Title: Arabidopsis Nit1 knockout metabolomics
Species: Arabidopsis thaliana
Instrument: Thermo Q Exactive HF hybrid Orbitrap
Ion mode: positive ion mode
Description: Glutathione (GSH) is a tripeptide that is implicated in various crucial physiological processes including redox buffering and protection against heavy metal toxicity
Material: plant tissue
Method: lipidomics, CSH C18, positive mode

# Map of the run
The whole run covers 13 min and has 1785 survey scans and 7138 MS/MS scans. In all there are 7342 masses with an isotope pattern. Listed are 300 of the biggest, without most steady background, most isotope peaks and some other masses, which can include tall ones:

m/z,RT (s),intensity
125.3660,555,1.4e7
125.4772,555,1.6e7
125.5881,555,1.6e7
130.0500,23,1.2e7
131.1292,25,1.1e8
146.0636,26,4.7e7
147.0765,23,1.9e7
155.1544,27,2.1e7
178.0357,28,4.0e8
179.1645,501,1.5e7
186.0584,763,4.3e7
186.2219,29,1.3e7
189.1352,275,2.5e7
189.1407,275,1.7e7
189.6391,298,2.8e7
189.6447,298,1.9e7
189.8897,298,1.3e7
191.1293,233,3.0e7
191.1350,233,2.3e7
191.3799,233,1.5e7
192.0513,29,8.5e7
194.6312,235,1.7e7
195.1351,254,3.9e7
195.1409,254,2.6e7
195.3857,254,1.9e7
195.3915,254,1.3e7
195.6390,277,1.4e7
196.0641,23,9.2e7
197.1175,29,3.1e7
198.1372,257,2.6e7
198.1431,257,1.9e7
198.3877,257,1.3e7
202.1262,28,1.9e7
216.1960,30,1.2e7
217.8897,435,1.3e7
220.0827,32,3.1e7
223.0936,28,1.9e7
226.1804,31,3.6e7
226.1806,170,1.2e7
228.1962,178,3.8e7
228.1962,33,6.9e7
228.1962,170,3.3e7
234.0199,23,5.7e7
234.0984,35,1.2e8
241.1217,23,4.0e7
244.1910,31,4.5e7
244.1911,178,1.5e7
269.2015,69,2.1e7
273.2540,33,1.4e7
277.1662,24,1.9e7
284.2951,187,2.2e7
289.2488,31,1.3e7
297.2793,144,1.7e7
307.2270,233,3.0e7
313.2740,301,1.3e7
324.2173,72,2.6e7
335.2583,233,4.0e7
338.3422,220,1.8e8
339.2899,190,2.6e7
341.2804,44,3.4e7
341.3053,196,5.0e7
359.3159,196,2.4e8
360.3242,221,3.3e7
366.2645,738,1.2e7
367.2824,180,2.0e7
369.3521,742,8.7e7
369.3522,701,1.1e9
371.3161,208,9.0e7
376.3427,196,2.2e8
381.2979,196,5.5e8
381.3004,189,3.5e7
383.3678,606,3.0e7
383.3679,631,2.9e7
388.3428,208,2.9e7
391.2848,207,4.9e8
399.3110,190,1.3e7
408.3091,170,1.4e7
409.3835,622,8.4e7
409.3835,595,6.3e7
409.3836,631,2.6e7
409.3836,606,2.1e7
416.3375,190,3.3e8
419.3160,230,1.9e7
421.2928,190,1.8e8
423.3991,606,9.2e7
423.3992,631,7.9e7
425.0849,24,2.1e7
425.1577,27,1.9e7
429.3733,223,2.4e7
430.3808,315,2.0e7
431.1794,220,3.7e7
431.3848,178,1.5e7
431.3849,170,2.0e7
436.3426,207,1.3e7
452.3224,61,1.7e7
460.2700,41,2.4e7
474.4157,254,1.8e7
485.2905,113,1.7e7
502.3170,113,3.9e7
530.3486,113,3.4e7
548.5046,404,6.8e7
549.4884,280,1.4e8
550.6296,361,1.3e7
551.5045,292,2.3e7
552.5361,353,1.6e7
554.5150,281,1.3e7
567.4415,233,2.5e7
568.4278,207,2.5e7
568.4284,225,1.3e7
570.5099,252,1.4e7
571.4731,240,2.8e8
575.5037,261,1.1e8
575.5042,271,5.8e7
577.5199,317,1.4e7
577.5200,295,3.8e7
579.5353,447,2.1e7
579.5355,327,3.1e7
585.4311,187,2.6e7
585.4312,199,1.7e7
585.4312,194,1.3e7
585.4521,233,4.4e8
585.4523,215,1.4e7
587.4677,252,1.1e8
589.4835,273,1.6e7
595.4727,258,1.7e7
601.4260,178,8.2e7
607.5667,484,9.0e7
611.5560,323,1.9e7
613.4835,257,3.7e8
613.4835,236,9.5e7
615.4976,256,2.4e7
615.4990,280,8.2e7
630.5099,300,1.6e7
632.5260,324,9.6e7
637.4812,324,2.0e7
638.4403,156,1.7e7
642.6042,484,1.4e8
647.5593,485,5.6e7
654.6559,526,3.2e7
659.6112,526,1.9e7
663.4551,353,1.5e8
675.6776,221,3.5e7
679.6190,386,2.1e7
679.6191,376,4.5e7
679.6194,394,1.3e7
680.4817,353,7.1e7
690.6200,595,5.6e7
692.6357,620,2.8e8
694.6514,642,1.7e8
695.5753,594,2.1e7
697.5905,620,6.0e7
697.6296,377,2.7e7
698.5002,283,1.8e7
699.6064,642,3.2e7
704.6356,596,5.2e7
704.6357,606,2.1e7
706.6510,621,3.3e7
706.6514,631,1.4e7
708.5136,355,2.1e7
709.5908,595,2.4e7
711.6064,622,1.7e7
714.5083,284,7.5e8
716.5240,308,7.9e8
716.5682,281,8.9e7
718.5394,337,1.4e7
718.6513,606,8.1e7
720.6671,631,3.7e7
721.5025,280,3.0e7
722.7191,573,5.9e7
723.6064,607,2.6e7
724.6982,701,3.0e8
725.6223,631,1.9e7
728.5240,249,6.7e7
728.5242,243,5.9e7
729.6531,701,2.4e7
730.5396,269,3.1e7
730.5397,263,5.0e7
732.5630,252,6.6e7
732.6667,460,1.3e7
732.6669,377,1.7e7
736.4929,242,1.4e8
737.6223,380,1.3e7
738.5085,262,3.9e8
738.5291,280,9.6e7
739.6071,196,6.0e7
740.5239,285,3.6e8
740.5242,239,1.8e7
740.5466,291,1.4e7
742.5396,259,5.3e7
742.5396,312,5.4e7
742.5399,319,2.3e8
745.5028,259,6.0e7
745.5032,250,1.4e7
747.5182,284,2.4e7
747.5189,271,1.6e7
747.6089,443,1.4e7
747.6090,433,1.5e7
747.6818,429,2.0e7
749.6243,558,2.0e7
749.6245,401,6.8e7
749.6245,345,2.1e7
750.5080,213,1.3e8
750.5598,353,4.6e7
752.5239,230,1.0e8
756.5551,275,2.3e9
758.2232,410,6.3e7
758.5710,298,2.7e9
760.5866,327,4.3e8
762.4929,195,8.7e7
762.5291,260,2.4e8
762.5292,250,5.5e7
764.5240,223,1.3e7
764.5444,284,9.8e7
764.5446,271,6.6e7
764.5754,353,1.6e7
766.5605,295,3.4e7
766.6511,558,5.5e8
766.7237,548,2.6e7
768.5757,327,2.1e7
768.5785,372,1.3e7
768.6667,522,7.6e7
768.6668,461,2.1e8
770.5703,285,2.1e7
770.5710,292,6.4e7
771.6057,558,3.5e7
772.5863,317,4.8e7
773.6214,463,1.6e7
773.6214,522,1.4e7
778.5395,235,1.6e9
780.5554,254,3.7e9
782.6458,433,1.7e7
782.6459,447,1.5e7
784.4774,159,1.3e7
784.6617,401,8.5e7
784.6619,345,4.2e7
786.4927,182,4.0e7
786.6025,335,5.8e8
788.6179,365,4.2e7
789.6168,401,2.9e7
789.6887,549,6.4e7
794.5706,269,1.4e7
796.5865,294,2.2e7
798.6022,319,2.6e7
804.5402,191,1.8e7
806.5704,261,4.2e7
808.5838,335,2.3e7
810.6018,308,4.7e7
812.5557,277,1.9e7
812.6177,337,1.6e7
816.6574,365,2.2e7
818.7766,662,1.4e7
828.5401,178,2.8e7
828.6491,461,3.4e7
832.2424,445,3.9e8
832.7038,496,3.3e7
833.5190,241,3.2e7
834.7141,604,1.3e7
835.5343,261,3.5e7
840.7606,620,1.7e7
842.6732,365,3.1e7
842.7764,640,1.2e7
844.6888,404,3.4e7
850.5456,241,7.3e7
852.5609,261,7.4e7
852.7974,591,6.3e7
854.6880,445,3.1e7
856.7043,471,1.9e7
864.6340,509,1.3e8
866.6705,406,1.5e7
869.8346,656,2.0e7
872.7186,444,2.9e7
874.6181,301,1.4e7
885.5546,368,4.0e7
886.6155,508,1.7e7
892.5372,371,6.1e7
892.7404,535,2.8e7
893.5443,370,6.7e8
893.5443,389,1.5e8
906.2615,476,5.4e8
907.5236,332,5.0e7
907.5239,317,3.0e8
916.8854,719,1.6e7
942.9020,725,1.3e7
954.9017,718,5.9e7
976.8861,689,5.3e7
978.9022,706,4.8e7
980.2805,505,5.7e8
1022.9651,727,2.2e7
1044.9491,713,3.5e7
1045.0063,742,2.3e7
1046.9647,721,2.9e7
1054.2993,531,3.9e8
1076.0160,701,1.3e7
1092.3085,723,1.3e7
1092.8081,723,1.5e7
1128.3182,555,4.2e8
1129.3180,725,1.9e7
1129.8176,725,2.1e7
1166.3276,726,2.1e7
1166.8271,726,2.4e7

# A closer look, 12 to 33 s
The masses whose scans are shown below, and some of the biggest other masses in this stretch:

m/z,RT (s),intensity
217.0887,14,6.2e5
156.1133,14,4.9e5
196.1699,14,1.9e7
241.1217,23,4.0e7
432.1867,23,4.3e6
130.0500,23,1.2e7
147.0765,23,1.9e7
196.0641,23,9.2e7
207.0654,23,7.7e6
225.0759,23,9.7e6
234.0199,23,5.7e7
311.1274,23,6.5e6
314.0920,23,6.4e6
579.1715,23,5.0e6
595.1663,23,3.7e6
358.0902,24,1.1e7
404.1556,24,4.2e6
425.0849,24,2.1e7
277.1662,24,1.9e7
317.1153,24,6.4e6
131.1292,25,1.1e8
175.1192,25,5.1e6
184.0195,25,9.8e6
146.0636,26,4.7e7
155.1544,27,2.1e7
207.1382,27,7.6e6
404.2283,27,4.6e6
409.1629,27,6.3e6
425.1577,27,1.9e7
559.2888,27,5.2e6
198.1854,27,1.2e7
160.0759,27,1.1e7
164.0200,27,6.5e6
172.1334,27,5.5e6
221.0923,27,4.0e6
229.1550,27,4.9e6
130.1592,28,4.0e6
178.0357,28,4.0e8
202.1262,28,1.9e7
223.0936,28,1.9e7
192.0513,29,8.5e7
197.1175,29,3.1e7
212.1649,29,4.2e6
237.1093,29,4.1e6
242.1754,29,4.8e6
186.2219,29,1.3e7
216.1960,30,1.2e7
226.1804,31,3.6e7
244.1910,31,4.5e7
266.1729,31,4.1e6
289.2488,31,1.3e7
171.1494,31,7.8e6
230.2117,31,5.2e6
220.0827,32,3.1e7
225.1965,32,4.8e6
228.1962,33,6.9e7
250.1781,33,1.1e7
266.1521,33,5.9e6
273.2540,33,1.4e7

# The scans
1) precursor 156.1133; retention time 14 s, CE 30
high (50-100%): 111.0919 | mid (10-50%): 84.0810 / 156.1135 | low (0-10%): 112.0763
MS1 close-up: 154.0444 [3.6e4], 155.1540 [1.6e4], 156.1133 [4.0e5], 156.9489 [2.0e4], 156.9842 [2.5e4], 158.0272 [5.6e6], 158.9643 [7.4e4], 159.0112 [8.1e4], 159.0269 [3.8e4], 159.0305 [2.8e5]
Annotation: C7H14N3O+; most likely C7H13N3O as [M+H]+. No structure assigned. (p = 0.71). Class: Carboxylic acids and derivatives.
Annotated peaks: 84.0810 = C5H10N+ (C2H4N2O lost) | 111.0919 = C6H11N2+ (CH3NO lost) | 112.0763 = C6H10NO+ (CH4N2 lost) | 156.1135 = C7H14N3O+ (precursor)

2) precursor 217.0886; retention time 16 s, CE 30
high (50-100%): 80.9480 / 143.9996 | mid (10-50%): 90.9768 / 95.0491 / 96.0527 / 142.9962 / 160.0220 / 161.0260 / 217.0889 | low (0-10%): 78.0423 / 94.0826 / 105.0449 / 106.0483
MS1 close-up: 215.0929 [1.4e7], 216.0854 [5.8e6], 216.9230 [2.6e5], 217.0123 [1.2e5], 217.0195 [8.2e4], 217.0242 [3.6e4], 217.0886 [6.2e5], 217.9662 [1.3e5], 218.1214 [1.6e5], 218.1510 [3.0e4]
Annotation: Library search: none. No confident formula. Neutral losses: C4H8 to 161.0260. Fragments with one fitting formula: 95.0491 C6H7O+.

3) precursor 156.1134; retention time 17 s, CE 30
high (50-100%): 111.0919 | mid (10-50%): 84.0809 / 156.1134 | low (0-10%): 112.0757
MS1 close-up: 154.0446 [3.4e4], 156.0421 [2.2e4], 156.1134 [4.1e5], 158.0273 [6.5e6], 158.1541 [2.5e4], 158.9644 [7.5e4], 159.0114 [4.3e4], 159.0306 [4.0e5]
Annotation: C7H14N3O+; most likely C7H13N3O as [M+H]+. No structure assigned. (p = 0.71). Class: Carboxylic acids and derivatives.
Annotated peaks: 84.0809 = C5H10N+ (C2H4N2O lost) | 111.0919 = C6H11N2+ (CH3NO lost) | 112.0757 = C6H10NO+ (CH4N2 lost) | 156.1134 = C7H14N3O+ (precursor)

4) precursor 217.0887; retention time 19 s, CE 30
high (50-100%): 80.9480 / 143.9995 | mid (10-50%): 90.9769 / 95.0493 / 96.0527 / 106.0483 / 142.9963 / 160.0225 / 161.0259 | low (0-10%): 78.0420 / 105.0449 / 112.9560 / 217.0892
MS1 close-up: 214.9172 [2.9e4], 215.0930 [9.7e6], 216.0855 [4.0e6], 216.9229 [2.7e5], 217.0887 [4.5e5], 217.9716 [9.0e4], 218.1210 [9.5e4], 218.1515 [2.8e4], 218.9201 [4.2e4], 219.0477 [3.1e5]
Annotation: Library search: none. No confident formula. Neutral losses: C4H8 to 161.0259. Fragments with one fitting formula: 95.0493 C6H7O+.

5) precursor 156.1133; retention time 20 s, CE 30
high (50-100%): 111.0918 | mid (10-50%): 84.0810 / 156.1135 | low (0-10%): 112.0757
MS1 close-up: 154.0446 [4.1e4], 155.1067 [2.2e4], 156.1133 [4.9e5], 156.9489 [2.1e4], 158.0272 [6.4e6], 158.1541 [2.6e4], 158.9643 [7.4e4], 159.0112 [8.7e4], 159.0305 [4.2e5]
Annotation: C7H14N3O+; most likely C7H13N3O as [M+H]+. No structure assigned. (p = 0.71). Class: Carboxylic acids and derivatives.
Annotated peaks: 84.0810 = C5H10N+ (C2H4N2O lost) | 111.0918 = C6H11N2+ (CH3NO lost) | 112.0757 = C6H10NO+ (CH4N2 lost) | 156.1135 = C7H14N3O+ (precursor)

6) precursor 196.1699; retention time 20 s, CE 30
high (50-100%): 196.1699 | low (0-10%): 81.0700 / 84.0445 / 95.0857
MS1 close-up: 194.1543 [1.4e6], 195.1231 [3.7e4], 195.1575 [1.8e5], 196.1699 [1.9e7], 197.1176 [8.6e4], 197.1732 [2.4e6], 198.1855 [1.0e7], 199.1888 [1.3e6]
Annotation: Ion formula C12H22NO+; adduct and structure open. (p = 1.00).
Annotated peaks: 81.0700 = C6H9+ | 84.0445 = C4H6NO+ | 95.0857 = C7H11+ | 196.1699 = C12H22NO+ (precursor)

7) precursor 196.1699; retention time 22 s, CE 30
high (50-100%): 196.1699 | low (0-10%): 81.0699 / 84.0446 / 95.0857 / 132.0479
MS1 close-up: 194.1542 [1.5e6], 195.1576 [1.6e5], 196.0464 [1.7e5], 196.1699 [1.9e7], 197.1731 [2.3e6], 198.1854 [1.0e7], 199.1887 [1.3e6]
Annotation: Ion formula C12H22NO+; adduct and structure open. (p = 0.99).
Annotated peaks: 81.0699 = C6H9+ | 84.0446 = C4H6NO+ | 95.0857 = C7H11+ | 196.1699 = C12H22NO+ (precursor)

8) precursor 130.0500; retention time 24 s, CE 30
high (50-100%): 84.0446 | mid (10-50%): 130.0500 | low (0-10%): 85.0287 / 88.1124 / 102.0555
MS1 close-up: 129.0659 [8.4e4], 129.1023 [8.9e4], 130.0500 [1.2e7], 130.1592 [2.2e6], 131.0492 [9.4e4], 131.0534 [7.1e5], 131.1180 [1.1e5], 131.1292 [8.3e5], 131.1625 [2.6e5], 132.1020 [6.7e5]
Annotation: Ion formula C5H8NO3+; adduct and structure open. (p = 1.00). Class: Carboxylic acids and derivatives.
Annotated peaks: 84.0446 = C4H6NO+ (CH2O2 lost) | 85.0287 = C4H5O2+ (CH3NO lost) | 102.0555 = C4H8NO2+ (CO lost) | 130.0500 = C5H8NO3+ (precursor)

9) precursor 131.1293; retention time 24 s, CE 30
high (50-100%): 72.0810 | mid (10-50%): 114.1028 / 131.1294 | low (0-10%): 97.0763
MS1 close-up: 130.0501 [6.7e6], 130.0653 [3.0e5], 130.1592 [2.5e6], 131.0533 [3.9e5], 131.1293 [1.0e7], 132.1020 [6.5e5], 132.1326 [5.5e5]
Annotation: Best structure, with high confidence: Agmatine, N=C(N)NCCCCN (C5H14N4, [M+H]+). (p = 0.93). Class: Organonitrogen compounds.
Annotated peaks: 72.0810 = C4H10N+ from *CCCCN | 114.1028 = C5H12N3+ (NH3 lost) | 131.1294 = C5H15N4+ (precursor)
Candidates for C5H14N4 [M+H]+, with the chance of each: 93% Agmatine, N=C(N)NCCCCN | 7% other

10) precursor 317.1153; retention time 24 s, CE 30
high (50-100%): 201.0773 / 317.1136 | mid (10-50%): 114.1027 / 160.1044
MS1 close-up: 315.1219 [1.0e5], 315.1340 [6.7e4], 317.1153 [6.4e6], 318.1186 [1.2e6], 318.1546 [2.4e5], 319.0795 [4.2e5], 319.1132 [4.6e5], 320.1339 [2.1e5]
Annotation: Ion formula C16H22KO4+; adduct and structure open. Another ion of the same compound would help confirm this.

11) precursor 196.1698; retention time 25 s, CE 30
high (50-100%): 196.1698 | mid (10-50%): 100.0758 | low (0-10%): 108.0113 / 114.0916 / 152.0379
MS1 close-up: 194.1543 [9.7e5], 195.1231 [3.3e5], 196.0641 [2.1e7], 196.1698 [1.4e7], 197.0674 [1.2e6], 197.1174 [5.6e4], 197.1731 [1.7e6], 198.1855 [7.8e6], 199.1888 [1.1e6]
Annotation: Ion formula C12H22NO+; adduct and structure open. (p = 0.97).
Annotated peaks: 100.0758 = C5H10NO+ (C7H12 lost) | 114.0916 = C6H12NO+ (C6H10 lost) | 196.1698 = C12H22NO+ (precursor)

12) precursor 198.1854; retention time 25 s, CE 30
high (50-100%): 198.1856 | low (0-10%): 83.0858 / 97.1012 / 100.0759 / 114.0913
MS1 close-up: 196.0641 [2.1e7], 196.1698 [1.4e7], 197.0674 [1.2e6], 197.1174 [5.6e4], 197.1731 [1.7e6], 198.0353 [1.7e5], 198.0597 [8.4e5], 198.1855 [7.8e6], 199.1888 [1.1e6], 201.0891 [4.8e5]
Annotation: Ion formula C12H24NO+; adduct and structure open. (p = 1.00).
Annotated peaks: 83.0858 = C6H11+ | 97.1012 = C7H13+ | 100.0759 = C5H10NO+ (C7H14 lost) | 114.0913 = C6H12NO+ (C6H12 lost) | 198.1856 = C12H24NO+ (precursor)
Candidates for C12H23NO [M+H]+, with the chance of each: 11% Azacyclotridecan-2-one, O=C1CCCCCCCCCCCN1 | 89% other

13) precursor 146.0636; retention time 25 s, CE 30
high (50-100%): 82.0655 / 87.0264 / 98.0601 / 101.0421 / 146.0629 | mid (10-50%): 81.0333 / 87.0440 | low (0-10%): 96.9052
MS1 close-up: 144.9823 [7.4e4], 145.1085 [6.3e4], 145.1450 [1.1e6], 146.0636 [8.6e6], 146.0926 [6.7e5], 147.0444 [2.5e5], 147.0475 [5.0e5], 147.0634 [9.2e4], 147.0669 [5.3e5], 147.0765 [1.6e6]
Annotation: Ion formula C6H12NOS+; adduct and structure open. (p = 0.95).
Annotated peaks: 81.0333 = C5H5O+ | 82.0655 = C5H8N+ (CH4OS lost) | 87.0264 = C4H7S+ (C2H5NO lost) | 98.0601 = C5H8NO+ (CH4S lost) | 101.0421 = C5H9S+ (CH3NO lost) | 146.0629 = C6H12NOS+ (precursor)

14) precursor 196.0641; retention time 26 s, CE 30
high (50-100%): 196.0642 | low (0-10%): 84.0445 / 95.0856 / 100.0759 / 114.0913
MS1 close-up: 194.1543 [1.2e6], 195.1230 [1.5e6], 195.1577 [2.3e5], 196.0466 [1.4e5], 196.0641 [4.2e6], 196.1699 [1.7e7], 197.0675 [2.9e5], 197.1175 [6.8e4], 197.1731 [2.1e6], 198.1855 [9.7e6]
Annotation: Best structure, with high confidence: MES, O=S(=O)(O)CCN1CCOCC1 (C6H13NO4S, [M+H]+). (p = 0.94). Class: Oxazinanes.
Annotated peaks: 84.0445 = C4H6NO+ | 100.0759 = C5H10NO+ methylene-morpholinium | 114.0913 = C6H12NO+ from *CCN1CCOCC1 | 196.0642 = C6H14NO4S+ (precursor)
Candidates for C6H13NO4S [M+H]+, with the chance of each: 94% MES, O=S(=O)(O)CCN1CCOCC1 | 6% other

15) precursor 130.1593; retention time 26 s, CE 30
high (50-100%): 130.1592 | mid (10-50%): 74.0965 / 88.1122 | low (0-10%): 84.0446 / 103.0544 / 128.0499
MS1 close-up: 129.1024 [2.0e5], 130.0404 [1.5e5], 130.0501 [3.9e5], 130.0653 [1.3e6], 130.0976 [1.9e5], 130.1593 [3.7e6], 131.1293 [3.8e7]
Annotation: Ion formula C8H20N+; adduct and structure open. (p = 1.00). Class: Organonitrogen compounds. Possibly formed in the source.
Annotated peaks: 74.0965 = C4H12N+ (C4H8 lost) | 88.1122 = C5H14N+ (C3H6 lost) | 130.1592 = C8H20N+ (precursor)

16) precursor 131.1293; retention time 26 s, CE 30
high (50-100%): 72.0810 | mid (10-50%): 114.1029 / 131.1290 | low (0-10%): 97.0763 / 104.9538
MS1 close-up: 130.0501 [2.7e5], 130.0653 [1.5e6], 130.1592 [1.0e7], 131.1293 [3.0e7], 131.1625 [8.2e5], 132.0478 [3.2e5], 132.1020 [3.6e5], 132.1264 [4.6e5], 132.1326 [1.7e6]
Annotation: Best structure, with high confidence: Agmatine, N=C(N)NCCCCN (C5H14N4, [M+H]+). (p = 0.92). Class: Organonitrogen compounds.
Annotated peaks: 72.0810 = C4H10N+ from *CCCCN | 114.1029 = C5H12N3+ (NH3 lost) | 131.1290 = C5H15N4+ (precursor)
Candidates for C5H14N4 [M+H]+, with the chance of each: 92% Agmatine, N=C(N)NCCCCN | 8% other

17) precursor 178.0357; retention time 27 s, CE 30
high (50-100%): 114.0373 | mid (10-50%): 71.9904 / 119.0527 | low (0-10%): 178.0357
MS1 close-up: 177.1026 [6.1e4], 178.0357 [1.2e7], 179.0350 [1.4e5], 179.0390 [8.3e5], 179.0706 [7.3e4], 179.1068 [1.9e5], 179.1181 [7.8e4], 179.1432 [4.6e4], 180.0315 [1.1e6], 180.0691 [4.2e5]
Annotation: Ion formula C6H12NOS2+; adduct and structure open. (p = 1.00). Class: Sulfoxides. Possibly formed in the source.
Annotated peaks: 71.9904 = C2H2NS+ | 114.0373 = C5H8NS+ (CH4OS lost) | 119.0527 = C5H11OS+ (CHNS lost) | 178.0357 = C6H12NOS2+ (precursor)

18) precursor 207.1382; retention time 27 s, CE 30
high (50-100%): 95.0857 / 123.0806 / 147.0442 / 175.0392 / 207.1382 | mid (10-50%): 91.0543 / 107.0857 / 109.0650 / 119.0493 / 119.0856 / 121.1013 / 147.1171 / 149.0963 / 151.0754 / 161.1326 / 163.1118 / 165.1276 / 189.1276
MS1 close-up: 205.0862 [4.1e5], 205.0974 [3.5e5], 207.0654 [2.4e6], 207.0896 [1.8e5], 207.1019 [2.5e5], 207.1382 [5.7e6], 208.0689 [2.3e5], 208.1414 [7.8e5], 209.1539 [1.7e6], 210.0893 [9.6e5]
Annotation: Ion formula C13H19O2+; adduct and structure open. (p = 1.00).
Annotated peaks: 91.0543 = C7H7+ | 95.0857 = C7H11+ | 107.0857 = C8H11+ | 109.0650 = C7H9O+ (C6H10O lost) | 119.0493 = C8H7O+ (C5H12O lost) | 119.0856 = C9H11+ (C4H8O2 lost) | 123.0806 = C8H11O+ (C5H8O lost) | 147.1171 = C11H15+ (C2H4O2 lost) | 149.0963 = C10H13O+ (C3H6O lost) | 151.0754 = C9H11O2+ (C4H8 lost) | 161.1326 = C12H17+ (CH2O2 lost) | 163.1118 = C11H15O+ (C2H4O lost) | 165.1276 = C11H17O+ (C2H2O lost) | 189.1276 = C13H17O+ (H2O lost) | 207.1382 = C13H19O2+ (precursor)
Candidates for C13H18O2 [M+H]+, with the chance of each: 8% 4-Oxo-b-ionone, CC(=O)C=CC1=C(C)C(=O)CCC1(C)C | 5% 3,5,5-trimethyl-4-[(E)-3-oxobut-1-enyl]cyclohex-2-en-1-one, CC(=O)C=CC1C(C)=CC(=O)CC1(C)C | 87% other

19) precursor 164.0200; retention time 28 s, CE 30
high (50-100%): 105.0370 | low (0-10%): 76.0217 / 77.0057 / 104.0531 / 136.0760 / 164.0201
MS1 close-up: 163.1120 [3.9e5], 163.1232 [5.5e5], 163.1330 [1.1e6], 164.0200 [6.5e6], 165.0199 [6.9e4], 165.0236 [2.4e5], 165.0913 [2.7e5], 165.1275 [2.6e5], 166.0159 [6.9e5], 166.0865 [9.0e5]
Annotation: Ion formula C5H10NOS2+; adduct and structure open. (p = 0.99). Class: Sulfoxides.
Annotated peaks: 77.0057 = C2H5OS+ (C3H5NS lost) | 105.0370 = C4H9OS+ (CHNS lost) | 164.0201 = C5H10NOS2+ (precursor)

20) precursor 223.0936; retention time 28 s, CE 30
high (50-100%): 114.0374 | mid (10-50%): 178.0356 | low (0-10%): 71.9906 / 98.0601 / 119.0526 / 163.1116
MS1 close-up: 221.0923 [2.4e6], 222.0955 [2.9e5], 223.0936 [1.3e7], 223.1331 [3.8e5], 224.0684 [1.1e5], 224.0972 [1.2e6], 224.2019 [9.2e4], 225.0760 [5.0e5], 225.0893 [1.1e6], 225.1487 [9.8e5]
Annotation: C8H19N2OS2+; most likely C8H18N2OS2 as [M+H]+. No structure assigned. (p = 0.75).
Annotated peaks: 114.0374 = C5H8NS+ | 119.0526 = C5H11OS+ | 178.0356 = C6H12NOS2+ (C2H7N lost)
Candidates for C8H18N2OS2 [M+H]+, with the chance of each: 20% CN(C)C(=S)NCCCC[S+](C)[O-] (in silico) | 80% other

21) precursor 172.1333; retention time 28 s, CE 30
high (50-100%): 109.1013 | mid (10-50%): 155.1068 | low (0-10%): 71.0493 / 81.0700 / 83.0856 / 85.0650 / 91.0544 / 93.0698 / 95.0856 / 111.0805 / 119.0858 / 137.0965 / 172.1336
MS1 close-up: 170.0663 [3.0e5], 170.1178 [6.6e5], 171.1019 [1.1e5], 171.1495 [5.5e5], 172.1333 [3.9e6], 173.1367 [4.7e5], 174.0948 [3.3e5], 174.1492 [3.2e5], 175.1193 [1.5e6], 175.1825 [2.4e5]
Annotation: C9H18NO2+; most likely C9H14O2 as [M+NH4]+. No structure assigned. (p = 0.83).
Annotated peaks: 81.0700 = C6H9+ (C3H9NO2 lost) | 83.0856 = C6H11+ (C3H7NO2 lost) | 95.0856 = C7H11+ (C2H7NO2 lost) | 109.1013 = C8H13+ (CH5NO2 lost) | 111.0805 = C7H11O+ (C2H7NO lost) | 119.0858 = C9H11+ (2 H2O + NH3 lost) | 137.0965 = C9H13O+ (H2O + NH3 lost) | 155.1068 = C9H15O2+ (NH3 lost) | 172.1336 = C9H18NO2+ (precursor)

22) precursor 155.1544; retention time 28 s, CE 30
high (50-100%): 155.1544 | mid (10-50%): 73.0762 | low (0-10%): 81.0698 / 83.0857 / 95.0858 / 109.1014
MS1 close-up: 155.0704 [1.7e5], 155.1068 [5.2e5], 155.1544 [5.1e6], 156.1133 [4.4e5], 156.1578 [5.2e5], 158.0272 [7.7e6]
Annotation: C9H19N2+; most likely C9H18N2 as [M+H]+. No structure assigned. (p = 0.77).
Annotated peaks: 73.0762 = C3H9N2+ (C6H10 lost) | 81.0698 = C6H9+ (C3H10N2 lost) | 83.0857 = C6H11+ (C3H8N2 lost) | 109.1014 = C8H13+ (CH6N2 lost) | 155.1544 = C9H19N2+ (precursor)
Candidates for C9H18N2 [M+H]+, with the chance of each: 7% 1-cyclohexylpyrazolidine, C1CCC(N2CCCN2)CC1 | 5% N'-cyclohexyl-N,N-dimethylmethanimidamide, CN(C)C=NC1CCCCC1 | 88% other

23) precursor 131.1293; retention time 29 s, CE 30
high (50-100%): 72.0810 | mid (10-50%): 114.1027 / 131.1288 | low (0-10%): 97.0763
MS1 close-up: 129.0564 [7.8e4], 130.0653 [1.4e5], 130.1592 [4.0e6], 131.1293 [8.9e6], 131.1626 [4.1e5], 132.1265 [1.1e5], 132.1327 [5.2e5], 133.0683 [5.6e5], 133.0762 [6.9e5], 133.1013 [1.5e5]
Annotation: Best structure, with high confidence: Agmatine, N=C(N)NCCCCN (C5H14N4, [M+H]+). (p = 0.93). Class: Organonitrogen compounds.
Annotated peaks: 72.0810 = C4H10N+ from *CCCCN | 114.1027 = C5H12N3+ (NH3 lost) | 131.1288 = C5H15N4+ (precursor)
Candidates for C5H14N4 [M+H]+, with the chance of each: 93% Agmatine, N=C(N)NCCCCN | 7% other

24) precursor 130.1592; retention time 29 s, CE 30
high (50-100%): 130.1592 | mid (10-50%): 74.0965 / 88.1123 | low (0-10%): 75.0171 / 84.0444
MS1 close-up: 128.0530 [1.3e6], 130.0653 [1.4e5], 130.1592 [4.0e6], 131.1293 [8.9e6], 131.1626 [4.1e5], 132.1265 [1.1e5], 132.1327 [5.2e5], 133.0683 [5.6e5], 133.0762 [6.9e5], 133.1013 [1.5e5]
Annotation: Ion formula C8H20N+; adduct and structure open. Possibly formed in the source. (p = 1.00).
Annotated peaks: 74.0965 = C4H12N+ (C4H8 lost) | 88.1123 = C5H14N+ (C3H6 lost) | 130.1592 = C8H20N+ (precursor)

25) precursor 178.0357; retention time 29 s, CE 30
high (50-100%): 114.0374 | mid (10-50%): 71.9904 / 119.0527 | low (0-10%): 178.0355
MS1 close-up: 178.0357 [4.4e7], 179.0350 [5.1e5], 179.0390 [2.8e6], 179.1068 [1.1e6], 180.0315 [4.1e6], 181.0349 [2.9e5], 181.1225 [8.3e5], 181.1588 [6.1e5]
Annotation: Ion formula C6H12NOS2+; adduct and structure open. (p = 1.00). Class: Sulfoxides. Possibly formed in the source.
Annotated peaks: 71.9904 = C2H2NS+ | 114.0374 = C5H8NS+ (CH4OS lost) | 119.0527 = C5H11OS+ (CHNS lost) | 178.0355 = C6H12NOS2+ (precursor)

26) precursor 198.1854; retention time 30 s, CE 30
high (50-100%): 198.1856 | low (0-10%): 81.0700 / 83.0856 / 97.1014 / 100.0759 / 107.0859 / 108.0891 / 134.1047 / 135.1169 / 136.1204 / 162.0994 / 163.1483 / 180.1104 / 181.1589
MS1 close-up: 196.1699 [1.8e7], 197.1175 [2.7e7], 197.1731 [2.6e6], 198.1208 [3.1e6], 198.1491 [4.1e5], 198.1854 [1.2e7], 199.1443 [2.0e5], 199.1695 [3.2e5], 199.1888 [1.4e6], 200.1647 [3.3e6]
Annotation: Ion formula C12H24NO+; adduct and structure open. A better scan would help confirm this.

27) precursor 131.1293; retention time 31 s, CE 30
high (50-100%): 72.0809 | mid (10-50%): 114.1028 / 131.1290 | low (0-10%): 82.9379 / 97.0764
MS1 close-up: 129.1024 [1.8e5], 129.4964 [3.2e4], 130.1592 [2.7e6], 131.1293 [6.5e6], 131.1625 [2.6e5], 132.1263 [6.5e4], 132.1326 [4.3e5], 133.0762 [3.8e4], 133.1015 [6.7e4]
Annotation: Best structure, with high confidence: Agmatine, N=C(N)NCCCCN (C5H14N4, [M+H]+). (p = 0.92). Class: Organonitrogen compounds.
Annotated peaks: 72.0809 = C4H10N+ from *CCCCN | 114.1028 = C5H12N3+ (NH3 lost) | 131.1290 = C5H15N4+ (precursor)
Candidates for C5H14N4 [M+H]+, with the chance of each: 92% Agmatine, N=C(N)NCCCCN | 8% other

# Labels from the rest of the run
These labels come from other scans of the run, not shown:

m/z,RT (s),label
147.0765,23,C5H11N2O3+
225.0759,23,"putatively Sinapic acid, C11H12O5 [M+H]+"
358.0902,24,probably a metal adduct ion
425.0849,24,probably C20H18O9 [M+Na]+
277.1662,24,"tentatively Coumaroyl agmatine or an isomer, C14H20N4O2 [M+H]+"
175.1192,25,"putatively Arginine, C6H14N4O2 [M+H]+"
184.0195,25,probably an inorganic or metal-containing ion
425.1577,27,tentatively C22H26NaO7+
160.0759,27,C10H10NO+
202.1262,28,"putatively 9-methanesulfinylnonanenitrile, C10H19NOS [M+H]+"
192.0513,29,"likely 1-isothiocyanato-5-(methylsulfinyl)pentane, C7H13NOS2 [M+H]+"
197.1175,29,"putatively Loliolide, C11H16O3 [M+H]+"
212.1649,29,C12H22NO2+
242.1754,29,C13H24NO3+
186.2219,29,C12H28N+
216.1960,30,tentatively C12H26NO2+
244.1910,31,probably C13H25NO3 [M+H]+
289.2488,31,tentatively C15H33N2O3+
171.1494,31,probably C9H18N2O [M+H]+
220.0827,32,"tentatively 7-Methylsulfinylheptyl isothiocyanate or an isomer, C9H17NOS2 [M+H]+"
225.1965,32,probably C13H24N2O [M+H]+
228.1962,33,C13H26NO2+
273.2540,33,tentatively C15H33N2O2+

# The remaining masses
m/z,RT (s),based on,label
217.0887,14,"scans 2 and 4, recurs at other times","unknown (perhaps background, or a peak's tail)"
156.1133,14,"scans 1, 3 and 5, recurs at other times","probably C7H13N3O [M+H]+ (perhaps background, or a peak's tail)"
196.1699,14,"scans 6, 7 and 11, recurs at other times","C12H22NO+ (perhaps background, or a peak's tail)"
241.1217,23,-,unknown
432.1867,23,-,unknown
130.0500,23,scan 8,C5H8NO3+
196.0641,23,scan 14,"MES, C6H13NO4S [M+H]+, usually a lab contaminant"
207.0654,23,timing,probably [M+H-H2O]+ of the molecule that gives 225.0759 (putatively Sinapic acid)
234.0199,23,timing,"probably [M+K]+ of the molecule that gives 196.0641 (MES), usually a lab contaminant"
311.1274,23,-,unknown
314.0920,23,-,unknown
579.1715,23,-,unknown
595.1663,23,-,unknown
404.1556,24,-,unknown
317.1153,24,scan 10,probably C16H22KO4+
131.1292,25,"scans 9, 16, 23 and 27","Agmatine, C5H14N4 [M+H]+"
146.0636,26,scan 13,C6H12NOS+
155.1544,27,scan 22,probably C9H18N2 [M+H]+
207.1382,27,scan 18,C13H19O2+
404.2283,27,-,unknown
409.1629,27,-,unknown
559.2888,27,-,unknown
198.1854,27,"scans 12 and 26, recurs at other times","C12H24NO+ (perhaps background, or a peak's tail)"
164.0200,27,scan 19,C5H10NOS2+
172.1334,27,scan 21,probably C9H14O2 [M+NH4]+
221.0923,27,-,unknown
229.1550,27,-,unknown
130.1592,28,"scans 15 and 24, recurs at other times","C8H20N+ (perhaps background, or a peak's tail)"
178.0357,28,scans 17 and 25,C6H12NOS2+
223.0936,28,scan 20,probably C8H18N2OS2 [M+H]+
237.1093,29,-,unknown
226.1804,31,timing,probably [M+H-H2O]+ of the molecule that gives 244.1910 (C13H25NO3)
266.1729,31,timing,probably [M+Na]+ of the molecule that gives 244.1910 (C13H25NO3)
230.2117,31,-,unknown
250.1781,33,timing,probably [M+Na]+ of the molecule that gives 228.1962 (C13H25NO2)
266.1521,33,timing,probably [M+K]+ of the molecule that gives 228.1962 (C13H25NO2)

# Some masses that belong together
- At 23 s, 2 masses probably come from one molecule, MES (C6H13NO4S), usually a lab contaminant: 196.0641 [M+H]+ and 234.0199 [M+K]+.
- At 23 s, 2 masses probably come from one molecule, putatively Sinapic acid (C11H12O5): 225.0759 [M+H]+ and 207.0654 [M+H-H2O]+.
- At 31 s, 3 masses probably come from one molecule, C13H25NO3: 244.1910 [M+H]+, 266.1729 [M+Na]+ and 226.1804 [M+H-H2O]+.
- At 33 s, 3 masses probably come from one molecule, C13H25NO2: 228.1962 [M+H]+, 250.1781 [M+Na]+ and 266.1521 [M+K]+.